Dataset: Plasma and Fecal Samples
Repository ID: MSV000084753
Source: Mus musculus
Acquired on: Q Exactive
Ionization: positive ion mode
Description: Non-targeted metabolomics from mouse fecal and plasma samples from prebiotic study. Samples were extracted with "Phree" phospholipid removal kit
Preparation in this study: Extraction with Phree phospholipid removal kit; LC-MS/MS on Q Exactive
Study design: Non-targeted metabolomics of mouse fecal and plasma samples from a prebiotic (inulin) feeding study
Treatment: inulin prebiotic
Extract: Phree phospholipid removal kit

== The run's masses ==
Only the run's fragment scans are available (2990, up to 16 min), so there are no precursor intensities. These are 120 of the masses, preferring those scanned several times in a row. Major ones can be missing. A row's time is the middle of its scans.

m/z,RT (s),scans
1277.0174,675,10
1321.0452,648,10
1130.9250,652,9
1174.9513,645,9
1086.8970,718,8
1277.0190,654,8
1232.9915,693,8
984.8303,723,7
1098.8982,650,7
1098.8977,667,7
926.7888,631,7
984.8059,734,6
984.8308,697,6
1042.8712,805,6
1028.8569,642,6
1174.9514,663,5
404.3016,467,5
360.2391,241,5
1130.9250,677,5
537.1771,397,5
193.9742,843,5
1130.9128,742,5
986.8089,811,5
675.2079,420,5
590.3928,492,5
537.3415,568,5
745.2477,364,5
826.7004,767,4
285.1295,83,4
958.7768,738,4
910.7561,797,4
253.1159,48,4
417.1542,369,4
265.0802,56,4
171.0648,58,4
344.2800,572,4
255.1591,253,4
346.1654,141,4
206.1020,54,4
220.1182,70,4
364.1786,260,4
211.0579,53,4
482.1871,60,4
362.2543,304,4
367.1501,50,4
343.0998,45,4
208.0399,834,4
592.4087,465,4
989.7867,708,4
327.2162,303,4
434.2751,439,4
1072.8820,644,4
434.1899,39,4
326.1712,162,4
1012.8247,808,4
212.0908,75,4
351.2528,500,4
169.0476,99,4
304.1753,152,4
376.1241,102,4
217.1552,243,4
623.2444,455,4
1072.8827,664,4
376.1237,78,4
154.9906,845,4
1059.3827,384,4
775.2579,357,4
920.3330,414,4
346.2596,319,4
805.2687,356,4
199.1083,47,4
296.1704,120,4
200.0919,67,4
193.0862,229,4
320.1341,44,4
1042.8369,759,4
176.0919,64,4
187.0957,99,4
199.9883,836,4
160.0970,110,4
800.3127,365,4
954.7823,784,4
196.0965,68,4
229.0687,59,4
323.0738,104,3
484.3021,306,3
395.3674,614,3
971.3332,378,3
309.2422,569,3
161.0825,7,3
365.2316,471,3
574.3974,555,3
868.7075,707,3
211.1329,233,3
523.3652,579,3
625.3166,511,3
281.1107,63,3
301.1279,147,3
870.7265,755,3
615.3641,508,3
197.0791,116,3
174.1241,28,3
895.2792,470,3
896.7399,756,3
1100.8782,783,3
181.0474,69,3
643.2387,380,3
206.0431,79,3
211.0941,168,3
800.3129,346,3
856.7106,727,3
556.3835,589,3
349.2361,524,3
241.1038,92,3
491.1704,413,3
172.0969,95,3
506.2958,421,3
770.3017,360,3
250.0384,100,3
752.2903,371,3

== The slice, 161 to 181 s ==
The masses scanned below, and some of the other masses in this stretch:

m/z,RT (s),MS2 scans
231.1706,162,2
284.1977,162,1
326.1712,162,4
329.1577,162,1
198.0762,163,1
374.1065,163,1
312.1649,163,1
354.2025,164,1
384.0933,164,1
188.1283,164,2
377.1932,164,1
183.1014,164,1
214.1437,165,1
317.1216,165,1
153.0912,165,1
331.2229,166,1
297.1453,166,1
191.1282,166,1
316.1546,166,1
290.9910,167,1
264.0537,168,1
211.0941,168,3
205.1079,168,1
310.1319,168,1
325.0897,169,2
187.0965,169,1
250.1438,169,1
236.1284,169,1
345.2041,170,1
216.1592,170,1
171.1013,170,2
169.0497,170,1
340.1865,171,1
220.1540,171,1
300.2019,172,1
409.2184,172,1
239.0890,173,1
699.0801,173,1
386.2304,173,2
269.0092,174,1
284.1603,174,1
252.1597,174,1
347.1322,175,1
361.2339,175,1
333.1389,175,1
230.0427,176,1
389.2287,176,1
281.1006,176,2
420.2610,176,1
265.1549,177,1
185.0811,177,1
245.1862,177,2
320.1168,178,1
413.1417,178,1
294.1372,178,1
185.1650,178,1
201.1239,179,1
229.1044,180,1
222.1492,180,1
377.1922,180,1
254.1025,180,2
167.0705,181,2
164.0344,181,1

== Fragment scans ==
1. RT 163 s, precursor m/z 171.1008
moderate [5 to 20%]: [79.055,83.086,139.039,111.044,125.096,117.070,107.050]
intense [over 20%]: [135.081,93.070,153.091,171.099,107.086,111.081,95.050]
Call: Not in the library, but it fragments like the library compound (CC=CC(CC(=O)O)CC(=O)O) offset by -1.9793 = +CH2 -O. That gives C9H14O3 ([M+H]+). The formula is firmer than the structure.
Peaks:
79.055 C6H7+ (loss of C3H8O3)
83.086 C6H11+ (loss of C3H4O3)
93.070 C7H9+ (loss of C2H6O3)
95.050 C6H7O+ (loss of C3H8O2)
107.050 C7H7O+
107.086 C8H11+ (loss of CH2O2 + H2O)
111.081 C7H11O+ (loss of C2H4O2)
125.096 C8H13O+ (loss of CH2O2)
135.081 C9H11O+ (loss of 2 H2O)
153.091 C9H13O2+ (loss of H2O)

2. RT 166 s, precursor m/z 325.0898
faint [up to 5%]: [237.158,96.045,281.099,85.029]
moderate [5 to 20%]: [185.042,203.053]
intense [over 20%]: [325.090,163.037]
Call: C13H18NaO8+; most likely C13H18O8 as [M+Na]+. No structure assigned. (p = 0.99).
Peaks:
85.029 C4H5O2+
163.037 C7H8NaO3+ (loss of C6H10O5)
185.042 C6H10NaO5+ (loss of C7H8O3)
203.053 C6H12NaO6+ (loss of C7H6O2)
281.099 C12H18NaO6+ (loss of CO2)
325.090 precursor

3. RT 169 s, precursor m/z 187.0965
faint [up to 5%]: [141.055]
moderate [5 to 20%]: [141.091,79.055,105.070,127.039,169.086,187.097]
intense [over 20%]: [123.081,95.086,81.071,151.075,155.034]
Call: Ion formula C9H15O4+; adduct and structure open. (p = 1.00).
Peaks:
79.055 C6H7+ (loss of C3H8O4)
81.071 C6H9+ (loss of C3H6O4)
95.086 C7H11+ (loss of C2H4O4)
105.070 C8H9+
123.081 C8H11O+ (loss of CH2O2 + H2O)
127.039 C6H7O3+ (loss of C3H8O)
141.055 C7H9O3+ (loss of C2H6O)
141.091 C8H13O2+ (loss of CH2O2)
151.075 C9H11O2+ (loss of 2 H2O)
169.086 C9H13O3+ (loss of H2O)
187.097 precursor

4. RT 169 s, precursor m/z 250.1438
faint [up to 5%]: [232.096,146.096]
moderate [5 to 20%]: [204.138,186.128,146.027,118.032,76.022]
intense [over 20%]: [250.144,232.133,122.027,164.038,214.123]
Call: Ion formula C14H20NO3+; adduct and structure open. (p = 1.00).
Peaks:
146.096 C10H12N+ (loss of C4H8O3)
186.128 C13H16N+ (loss of CH2O2 + H2O)
204.138 C13H18NO+ (loss of CH2O2)
214.123 C14H16NO+ (loss of 2 H2O)
232.133 C14H18NO2+ (loss of H2O)
250.144 precursor

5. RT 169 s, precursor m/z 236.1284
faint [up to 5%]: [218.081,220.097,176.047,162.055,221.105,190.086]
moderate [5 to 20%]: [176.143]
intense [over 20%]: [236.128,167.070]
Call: Ion formula C13H18NO3+; adduct and structure open. (p = 0.98).
Peaks:
162.055 C9H8NO2+ (loss of C4H10O)
167.070 C9H11O3+ (loss of C4H7N)
190.086 C11H12NO2+ (loss of C2H6O)
220.097 C12H14NO3+ (loss of CH4)
236.128 precursor

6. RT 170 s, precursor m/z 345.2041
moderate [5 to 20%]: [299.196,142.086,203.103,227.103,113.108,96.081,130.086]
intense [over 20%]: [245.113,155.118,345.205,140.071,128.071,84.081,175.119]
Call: Small ions: 155.118 C8H15N2O+, 142.086 C7H12NO2+, 140.071 C7H10NO2+, 130.086 C6H12NO2+, 128.071 C6H10NO2+, 113.108 C6H13N2+, 96.081 C6H10N+, 84.081 C5H10N+. Commonly read as 84.081 (lysine or pipecolate immonium), though other structures fit. Formula: undetermined. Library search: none.

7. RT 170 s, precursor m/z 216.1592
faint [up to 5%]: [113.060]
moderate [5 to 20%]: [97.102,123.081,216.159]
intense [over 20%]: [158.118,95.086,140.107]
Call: [M+H]+ of C11H21NO3; best candidate, uncertain: CC(=O)CC(C)NCCCCCC(=O)O. (p = 0.54).
Peaks:
95.086 C7H11+ (loss of C4H11NO3)
97.102 C7H13+ (loss of C4H9NO3)
113.060 C6H9O2+ (loss of C5H13NO)
123.081 C8H11O+
140.107 C8H14NO+ (loss of C3H8O2)
158.118 C8H16NO2+ (loss of C3H6O)
216.159 precursor
Structure candidates for C11H21NO3 [M+H]+, most likely first:
CC(=O)CC(C)NCCCCCC(=O)O (54%)
none of these (46%)

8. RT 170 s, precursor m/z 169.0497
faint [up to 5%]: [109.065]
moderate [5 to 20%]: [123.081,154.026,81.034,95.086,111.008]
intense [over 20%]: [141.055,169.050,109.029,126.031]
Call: Ion formula C8H9O4+; adduct and structure open. (p = 1.00).
Peaks:
81.034 C5H5O+ (loss of C3H4O3)
109.029 C6H5O2+ (loss of C2H4O2)
111.008 C5H3O3+ (loss of C3H6O)
126.031 C6H6O3+•
141.055 C7H9O3+ (loss of CO)
169.050 precursor

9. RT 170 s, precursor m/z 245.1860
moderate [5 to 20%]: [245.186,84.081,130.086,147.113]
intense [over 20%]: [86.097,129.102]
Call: [M+H]+ of C12H24N2O3; a weak lead is Leucylleucine, CC(C)CC(N)C(=O)NC(CC(C)C)C(=O)O or something close to it. (p = 0.68).
Peaks:
84.081 C5H10N+ (loss of C7H15NO3)
86.097 C5H12N+ (loss of C7H13NO3)
129.102 C6H13N2O+ (loss of C6H12O2)
130.086 C6H12NO2+ (loss of C6H13NO)
147.113 C6H15N2O2+ (loss of C6H10O)
245.186 precursor
Structure candidates for C12H24N2O3 [M+H]+, most likely first:
Leucylleucine, CC(C)CC(N)C(=O)NC(CC(C)C)C(=O)O (12%)
Isoleucylisoleucine, CCC(C)C(N)C(=O)NC(C(=O)O)C(C)CC (6%)
H-Leu-Ile-OH, CCC(C)C(NC(=O)C(N)CC(C)C)C(=O)O (6%)
H-Ile-Leu-OH, CCC(C)C(N)C(=O)NC(CC(C)C)C(=O)O (3%)
none of these (73%)

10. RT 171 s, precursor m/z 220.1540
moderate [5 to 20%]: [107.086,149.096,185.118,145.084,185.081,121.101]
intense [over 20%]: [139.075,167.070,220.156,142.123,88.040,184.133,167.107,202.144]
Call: Best ion formula, uncertain: C10H22NO4+. (p = 0.83).
Peaks:
88.040 C3H6NO2+ (loss of C7H16O2)
107.086 C8H11+
121.101 C9H13+
139.075 C8H11O2+
142.123 C8H16NO+ (loss of C2H6O3)
149.096 C10H13O+
167.107 C10H15O2+ (loss of 2 H2O + NH3)
184.133 C10H18NO2+ (loss of 2 H2O)
185.118 C10H17O3+ (loss of H2O + NH3)
202.144 C10H20NO3+ (loss of H2O)
220.156 precursor

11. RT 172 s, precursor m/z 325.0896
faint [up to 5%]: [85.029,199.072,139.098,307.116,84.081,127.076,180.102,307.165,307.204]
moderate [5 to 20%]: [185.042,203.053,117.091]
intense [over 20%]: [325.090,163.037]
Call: C13H18NaO8+; most likely C13H18O8 as [M+Na]+. No structure assigned. (p = 0.93).
Peaks:
85.029 C4H5O2+
117.091 C6H13O2+
127.076 C7H11O2+ (loss of C6H7NaO6)
163.037 C7H8NaO3+ (loss of C6H10O5)
185.042 C6H10NaO5+ (loss of C7H8O3)
203.053 C6H12NaO6+ (loss of C7H6O2)
325.090 precursor

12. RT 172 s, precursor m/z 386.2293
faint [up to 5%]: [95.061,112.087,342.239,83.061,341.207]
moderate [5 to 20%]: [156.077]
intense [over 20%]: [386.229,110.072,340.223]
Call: Level 3: related to the [M+H]+ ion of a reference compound, CCCCCC(C)NC(Cc1cnc[nH]1)C(=O)O, with +C5H8O4 (+132.0423 Da). Formula C18H31N3O6, [M+H]+.
Peaks:
83.061 C4H7N2+
95.061 C5H7N2+
110.072 C5H8N3+
112.087 C5H10N3+
156.077 C6H10N3O2+
340.223 C17H30N3O4+ (loss of CH2O2)
342.239 C17H32N3O4+ (loss of CO2)
386.229 precursor

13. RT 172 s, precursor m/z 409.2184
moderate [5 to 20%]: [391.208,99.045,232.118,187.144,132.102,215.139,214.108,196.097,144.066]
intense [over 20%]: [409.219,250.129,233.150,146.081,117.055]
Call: C17H33N2O9+; most likely C17H32N2O9 as [M+H]+. No structure assigned. (p = 0.87).
Peaks:
99.045 C5H7O2+
117.055 C5H9O3+
132.102 C6H14NO2+
144.066 C6H10NO3+
146.081 C6H12NO3+
187.144 C9H19N2O2+
196.097 C10H14NO3+
214.108 C10H16NO4+ (loss of C7H17NO5)
215.139 C10H19N2O3+ (loss of C7H14O6)
232.118 C10H18NO5+ (loss of C7H15NO4)
233.150 C10H21N2O4+ (loss of C7H12O5)
250.129 C10H20NO6+ (loss of C7H13NO3)
391.208 C17H31N2O8+ (loss of H2O)
409.219 precursor

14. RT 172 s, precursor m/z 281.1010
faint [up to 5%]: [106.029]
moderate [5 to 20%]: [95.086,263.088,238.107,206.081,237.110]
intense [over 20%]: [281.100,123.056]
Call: Small ions: 123.056 C6H7N2O+, 95.086 C7H11+. Candidate ion formulas, none certain: C13H14N4NaO2+ 0.14. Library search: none.

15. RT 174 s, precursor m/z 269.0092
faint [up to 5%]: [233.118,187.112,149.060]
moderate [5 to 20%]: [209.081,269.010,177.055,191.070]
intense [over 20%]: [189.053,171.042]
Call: C9H10NaO6S+; most likely C9H10O6S as [M+Na]+. No structure assigned. (p = 0.97).
Peaks:
171.042 C9H8NaO2+ (loss of H2O4S)
189.053 C9H10NaO3+ (loss of SO3)
269.010 precursor

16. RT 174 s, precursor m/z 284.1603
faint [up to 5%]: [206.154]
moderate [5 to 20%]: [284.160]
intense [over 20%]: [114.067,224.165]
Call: Level 4: C13H21N3O4 | [M+H]+.
Peaks:
114.067 C4H8N3O+ (loss of C9H14O3)
284.160 precursor

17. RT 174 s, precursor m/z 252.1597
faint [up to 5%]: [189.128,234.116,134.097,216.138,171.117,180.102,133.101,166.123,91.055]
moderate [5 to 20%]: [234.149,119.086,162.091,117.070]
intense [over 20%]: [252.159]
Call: Ion formula C14H22NO3+; adduct and structure open. (p = 0.99).
Peaks:
91.055 C7H7+ (loss of C7H15NO3)
117.070 C9H9+ (loss of C5H13NO3)
119.086 C9H11+ (loss of C5H11NO3)
133.101 C10H13+ (loss of C4H9NO3)
134.097 C9H12N+ (loss of C5H10O3)
162.091 C10H12NO+ (loss of C4H10O2)
166.123 C10H16NO+ (loss of C4H6O2)
171.117 C13H15+
180.102 C10H14NO2+ (loss of C4H8O)
189.128 C13H17O+ (loss of CH5NO2)
216.138 C14H18NO+ (loss of 2 H2O)
234.149 C14H20NO2+ (loss of H2O)
252.159 precursor

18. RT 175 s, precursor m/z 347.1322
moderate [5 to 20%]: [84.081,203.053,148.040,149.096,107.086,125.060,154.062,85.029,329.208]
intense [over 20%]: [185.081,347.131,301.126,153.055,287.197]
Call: Small ions: 153.055 C8H9O3+, 149.096 C10H13O+, 125.060 C7H9O2+, 107.086 C8H11+, 85.029 C4H5O2+, 84.081 C5H10N+. Commonly read as 84.081 (lysine or pipecolate immonium), though other structures fit. Formula: undetermined. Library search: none.

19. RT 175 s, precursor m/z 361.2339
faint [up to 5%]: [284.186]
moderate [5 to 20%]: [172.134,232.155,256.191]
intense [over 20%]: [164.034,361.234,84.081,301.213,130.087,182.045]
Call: C17H33N2O6+; most likely C17H32N2O6 as [M+H]+. No structure assigned. (p = 0.85). Class: Carboxylic acids and derivatives.
Peaks:
84.081 C5H10N+
130.087 C6H12NO2+
164.034 C8H6NO3+
172.134 C9H18NO2+ (loss of C8H15NO4)
182.045 C8H8NO4+
232.155 C11H22NO4+ (loss of C6H11NO2)
256.191 C14H26NO3+ (loss of C3H7NO3)
284.186 C15H26NO4+ (loss of C2H7NO2)
301.213 C15H29N2O4+ (loss of C2H4O2)
361.234 precursor

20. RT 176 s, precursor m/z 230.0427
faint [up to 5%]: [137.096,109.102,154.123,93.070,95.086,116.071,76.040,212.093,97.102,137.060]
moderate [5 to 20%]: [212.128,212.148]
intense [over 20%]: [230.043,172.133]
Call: Ion formula C10H9NNaO4+; adduct and structure open. Another ion of the same compound would help confirm this.

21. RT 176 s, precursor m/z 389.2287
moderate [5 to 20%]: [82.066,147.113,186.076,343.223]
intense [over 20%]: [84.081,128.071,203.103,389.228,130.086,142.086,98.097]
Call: C18H33N2O7+; most likely C18H32N2O7 as [M+H]+. No structure assigned. (p = 0.95).
Peaks:
82.066 C5H8N+
84.081 C5H10N+
98.097 C6H12N+
128.071 C6H10NO2+
130.086 C6H12NO2+
142.086 C7H12NO2+
147.113 C6H15N2O2+
186.076 C8H12NO4+
203.103 C8H15N2O4+ (loss of C10H18O3)
343.223 C17H31N2O5+ (loss of CH2O2)
389.228 precursor

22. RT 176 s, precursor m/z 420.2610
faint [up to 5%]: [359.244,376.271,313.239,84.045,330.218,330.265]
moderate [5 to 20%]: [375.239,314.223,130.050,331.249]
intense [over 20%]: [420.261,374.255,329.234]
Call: Losses from the precursor: CH3NO to 375.239, CH2O2 to 374.255. Small ions: 130.050 C5H8NO3+, 84.045 C4H6NO+. Candidate ion formulas, none certain: C20H38NO8+ 0.23. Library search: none.

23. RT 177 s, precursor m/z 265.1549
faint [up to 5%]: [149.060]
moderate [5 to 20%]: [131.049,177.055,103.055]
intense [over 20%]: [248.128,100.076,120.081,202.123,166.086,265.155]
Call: [M+H]+ of C14H20N2O3; best candidate, uncertain: 2-(5-aminopentanoylamino)-3-phenylpropanoic acid, NCCCCC(=O)NC(Cc1ccccc1)C(=O)O. (p = 0.60).
Peaks:
100.076 C5H10NO+ (loss of C9H11NO2)
103.055 C8H7+ (loss of C6H14N2O3)
120.081 C8H10N+ (loss of C6H11NO3)
131.049 C9H7O+ (loss of C5H14N2O2)
149.060 C9H9O2+ (loss of C5H12N2O)
166.086 C9H12NO2+ (loss of C5H9NO)
177.055 C10H9O3+ (loss of C4H12N2)
202.123 C13H16NO+ (loss of CH5NO2)
248.128 C14H18NO3+ (loss of NH3)
265.155 precursor
Structure candidates for C14H20N2O3 [M+H]+, most likely first:
2-(5-aminopentanoylamino)-3-phenylpropanoic acid, NCCCCC(=O)NC(Cc1ccccc1)C(=O)O (60%)
none of these (40%)

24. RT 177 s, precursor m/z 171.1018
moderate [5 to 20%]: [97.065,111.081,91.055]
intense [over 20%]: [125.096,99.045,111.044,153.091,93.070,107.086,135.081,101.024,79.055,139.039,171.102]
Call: Ion formula C9H15O3+; adduct and structure open. (p = 1.00).
Peaks:
79.055 C6H7+ (loss of C3H8O3)
91.055 C7H7+
93.070 C7H9+ (loss of C2H6O3)
97.065 C6H9O+ (loss of C3H6O2)
99.045 C5H7O2+ (loss of C4H8O)
101.024 C4H5O3+ (loss of C5H10)
107.086 C8H11+ (loss of CH2O2 + H2O)
111.044 C6H7O2+ (loss of C3H8O)
111.081 C7H11O+ (loss of C2H4O2)
125.096 C8H13O+ (loss of CH2O2)
135.081 C9H11O+ (loss of 2 H2O)
153.091 C9H13O2+ (loss of H2O)
171.102 precursor

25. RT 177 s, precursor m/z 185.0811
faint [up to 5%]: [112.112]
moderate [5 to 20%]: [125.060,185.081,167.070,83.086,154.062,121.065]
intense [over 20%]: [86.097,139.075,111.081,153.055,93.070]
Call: Losses from the precursor: CH4O to 153.055, CH2O2 to 139.075, C2H4O2 to 125.060, C2H2O3 to 111.081. Small ions: 153.055 C8H9O3+, 125.060 C7H9O2+, 121.065 C8H9O+, 111.081 C7H11O+, 93.070 C7H9+, 83.086 C6H11+. Formula: undetermined. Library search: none.

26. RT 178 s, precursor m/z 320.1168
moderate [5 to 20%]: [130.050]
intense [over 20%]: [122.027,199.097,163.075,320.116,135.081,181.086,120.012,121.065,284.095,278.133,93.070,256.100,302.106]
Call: C13H22NO6S+; most likely C13H21NO6S as [M+H]+. No structure assigned. (p = 0.84).
Peaks:
93.070 C7H9+
120.012 C3H6NO2S+
121.065 C8H9O+ (loss of C5H13NO5S)
122.027 C3H8NO2S+ (loss of C10H14O4)
130.050 C5H8NO3+ (loss of C8H14O3S)
135.081 C9H11O+ (loss of C4H11NO5S)
163.075 C10H11O2+
181.086 C10H13O3+ (loss of C3H9NO3S)
199.097 C10H15O4+ (loss of C3H7NO2S)
256.100 C12H18NO3S+ (loss of CH2O2 + H2O)
284.095 C13H18NO4S+ (loss of 2 H2O)
302.106 C13H20NO5S+ (loss of H2O)
320.116 precursor
Structure candidates for C13H21NO6S [M+H]+, most likely first:
NC(CSC(C=CCCCCC(=O)O)CC(=O)O)C(=O)O (in silico) (19%)
none of these (81%)

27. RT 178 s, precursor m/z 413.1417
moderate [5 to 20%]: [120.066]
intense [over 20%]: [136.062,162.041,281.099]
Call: C15H20N6O8, seen as [M+H]+. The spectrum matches N6-Threonylcarbamoyladenosine, CC(O)C(NC(=O)Nc1ncnc2c1ncn2C1OC(CO)C(O)C1O)C(=O)O (MSI level 2).
Peaks:
120.066 C4H10NO3+ (*NC(C(=O)O)C(C)O)
136.062 C5H6N5+ protonated adenine
162.041 C6H4N5O+
281.099 C10H13N6O4+ (*n1cnc2c(NC(=O)NC(C(=O)O)C(C)O)ncnc21)

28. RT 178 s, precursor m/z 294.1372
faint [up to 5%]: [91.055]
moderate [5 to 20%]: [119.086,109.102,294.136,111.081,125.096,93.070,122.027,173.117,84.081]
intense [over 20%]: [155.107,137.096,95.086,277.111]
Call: Ion formula C12H24NO5S+; adduct and structure open. (p = 0.96).
Peaks:
84.081 C5H10N+
91.055 C7H7+
93.070 C7H9+
95.086 C7H11+ (loss of C5H13NO5S)
109.102 C8H13+ (loss of C4H11NO5S)
111.081 C7H11O+ (loss of C5H13NO4S)
119.086 C9H11+
122.027 C3H8NO2S+ (loss of C9H16O3)
125.096 C8H13O+ (loss of C4H11NO4S)
137.096 C9H13O+
155.107 C9H15O2+ (loss of C3H9NO3S)
173.117 C9H17O3+ (loss of C3H7NO2S)
277.111 C12H21O5S+ (loss of NH3)
294.136 precursor

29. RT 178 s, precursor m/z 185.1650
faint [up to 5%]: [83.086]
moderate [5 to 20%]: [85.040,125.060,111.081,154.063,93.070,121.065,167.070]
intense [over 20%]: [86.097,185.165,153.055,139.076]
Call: Best ion formula, uncertain: C10H21N2O+. (p = 0.85).
Peaks:
83.086 C6H11+ (loss of C4H10N2O)
85.040 C3H5N2O+ (loss of C7H16)
86.097 C5H12N+ (loss of C5H9NO)
93.070 C7H9+
111.081 C7H11O+ (loss of C3H10N2)
185.165 precursor

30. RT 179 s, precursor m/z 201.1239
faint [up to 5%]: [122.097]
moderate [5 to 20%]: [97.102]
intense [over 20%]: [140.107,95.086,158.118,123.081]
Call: Ion formula C9H17N2O3+; adduct and structure open. (p = 0.99).
Peaks:
95.086 C7H11+ (loss of C2H6N2O3)
97.102 C7H13+ (loss of C2H4N2O3)
122.097 C8H12N+ (loss of CH5NO3)
123.081 C8H11O+ (loss of CH6N2O2)
140.107 C8H14NO+ (loss of CH3NO2)
158.118 C8H16NO2+ (loss of HNCO)

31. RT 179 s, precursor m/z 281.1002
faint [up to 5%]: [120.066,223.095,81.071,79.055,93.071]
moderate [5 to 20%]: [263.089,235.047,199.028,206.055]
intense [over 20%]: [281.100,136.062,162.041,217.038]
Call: Small ions: 162.041 C6H4N5O+, 136.062 C5H6N5+, 120.066 C4H10NO3+, 81.071 C6H9+, 79.055 C6H7+. Commonly read as 136.062 (protonated adenine), though other structures fit. Formula: undetermined. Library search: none.

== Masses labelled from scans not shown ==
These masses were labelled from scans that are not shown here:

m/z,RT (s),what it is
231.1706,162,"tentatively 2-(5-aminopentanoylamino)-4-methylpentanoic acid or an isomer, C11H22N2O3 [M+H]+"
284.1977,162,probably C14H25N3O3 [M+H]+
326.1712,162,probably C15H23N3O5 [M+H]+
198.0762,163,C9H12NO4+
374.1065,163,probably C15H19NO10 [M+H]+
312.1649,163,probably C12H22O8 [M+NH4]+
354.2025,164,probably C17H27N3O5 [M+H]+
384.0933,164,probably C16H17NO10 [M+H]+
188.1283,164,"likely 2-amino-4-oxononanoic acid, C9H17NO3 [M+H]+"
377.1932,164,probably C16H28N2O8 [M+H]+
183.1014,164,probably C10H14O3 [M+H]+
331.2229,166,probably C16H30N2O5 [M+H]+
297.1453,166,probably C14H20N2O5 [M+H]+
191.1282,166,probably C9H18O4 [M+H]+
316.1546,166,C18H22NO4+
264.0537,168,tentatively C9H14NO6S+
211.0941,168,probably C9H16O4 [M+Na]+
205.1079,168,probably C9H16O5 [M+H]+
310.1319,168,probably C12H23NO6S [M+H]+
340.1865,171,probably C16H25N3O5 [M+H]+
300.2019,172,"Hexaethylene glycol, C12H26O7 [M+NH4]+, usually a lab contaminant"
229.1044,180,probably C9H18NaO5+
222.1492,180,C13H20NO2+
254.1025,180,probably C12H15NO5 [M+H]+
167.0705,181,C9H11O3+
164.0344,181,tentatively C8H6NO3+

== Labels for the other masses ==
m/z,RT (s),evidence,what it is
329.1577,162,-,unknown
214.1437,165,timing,probably [M+H-NH3]+ of the molecule that gives 231.1706 (C11H22N2O3)
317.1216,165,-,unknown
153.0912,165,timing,probably [M+H-H2O]+ of the molecule that gives 171.1013 (C9H14O3)
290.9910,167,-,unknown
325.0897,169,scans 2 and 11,probably C13H18O8 [M+Na]+
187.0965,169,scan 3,C9H15O4+
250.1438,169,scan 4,C14H20NO3+
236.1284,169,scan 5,C13H18NO3+
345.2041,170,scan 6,unknown
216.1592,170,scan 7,"tentatively CC(=O)CC(C)NCCCCCC(=O)O, C11H21NO3 [M+H]+"
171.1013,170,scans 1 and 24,probably C9H14O3 [M+H]+
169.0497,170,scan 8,C8H9O4+
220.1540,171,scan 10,tentatively C10H22NO4+
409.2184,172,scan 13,probably C17H32N2O9 [M+H]+
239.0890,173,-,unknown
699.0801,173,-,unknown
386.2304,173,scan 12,probably C18H31N3O6 [M+H]+
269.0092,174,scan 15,probably C9H10O6S [M+Na]+
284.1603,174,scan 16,probably C13H21N3O4 [M+H]+
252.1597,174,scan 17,C14H22NO3+
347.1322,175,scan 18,unknown
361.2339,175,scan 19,probably C17H32N2O6 [M+H]+
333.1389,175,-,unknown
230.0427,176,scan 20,probably C10H9NNaO4+
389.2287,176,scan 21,probably C18H32N2O7 [M+H]+
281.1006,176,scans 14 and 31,unknown
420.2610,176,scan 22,unknown
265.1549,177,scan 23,"tentatively 2-(5-aminopentanoylamino)-3-phenylpropanoic acid, C14H20N2O3 [M+H]+"
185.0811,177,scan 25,unknown
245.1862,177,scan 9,"tentatively Leucylleucine or an isomer, C12H24N2O3 [M+H]+"
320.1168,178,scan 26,probably C13H21NO6S [M+H]+
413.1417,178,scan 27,"putatively N6-Threonylcarbamoyladenosine, C15H20N6O8 [M+H]+"
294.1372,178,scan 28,C12H24NO5S+
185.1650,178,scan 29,tentatively C10H21N2O+
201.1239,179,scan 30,C9H17N2O3+
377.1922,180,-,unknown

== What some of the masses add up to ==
- At 162 s, 2 masses probably come from one molecule, tentatively 2-(5-aminopentanoylamino)-4-methylpentanoic acid or an isomer (C11H22N2O3): 231.1706 [M+H]+ and 214.1437 [M+H-NH3]+.
- At 170 s, 2 masses probably come from one molecule, C9H14O3: 171.1013 [M+H]+ and 153.0912 [M+H-H2O]+.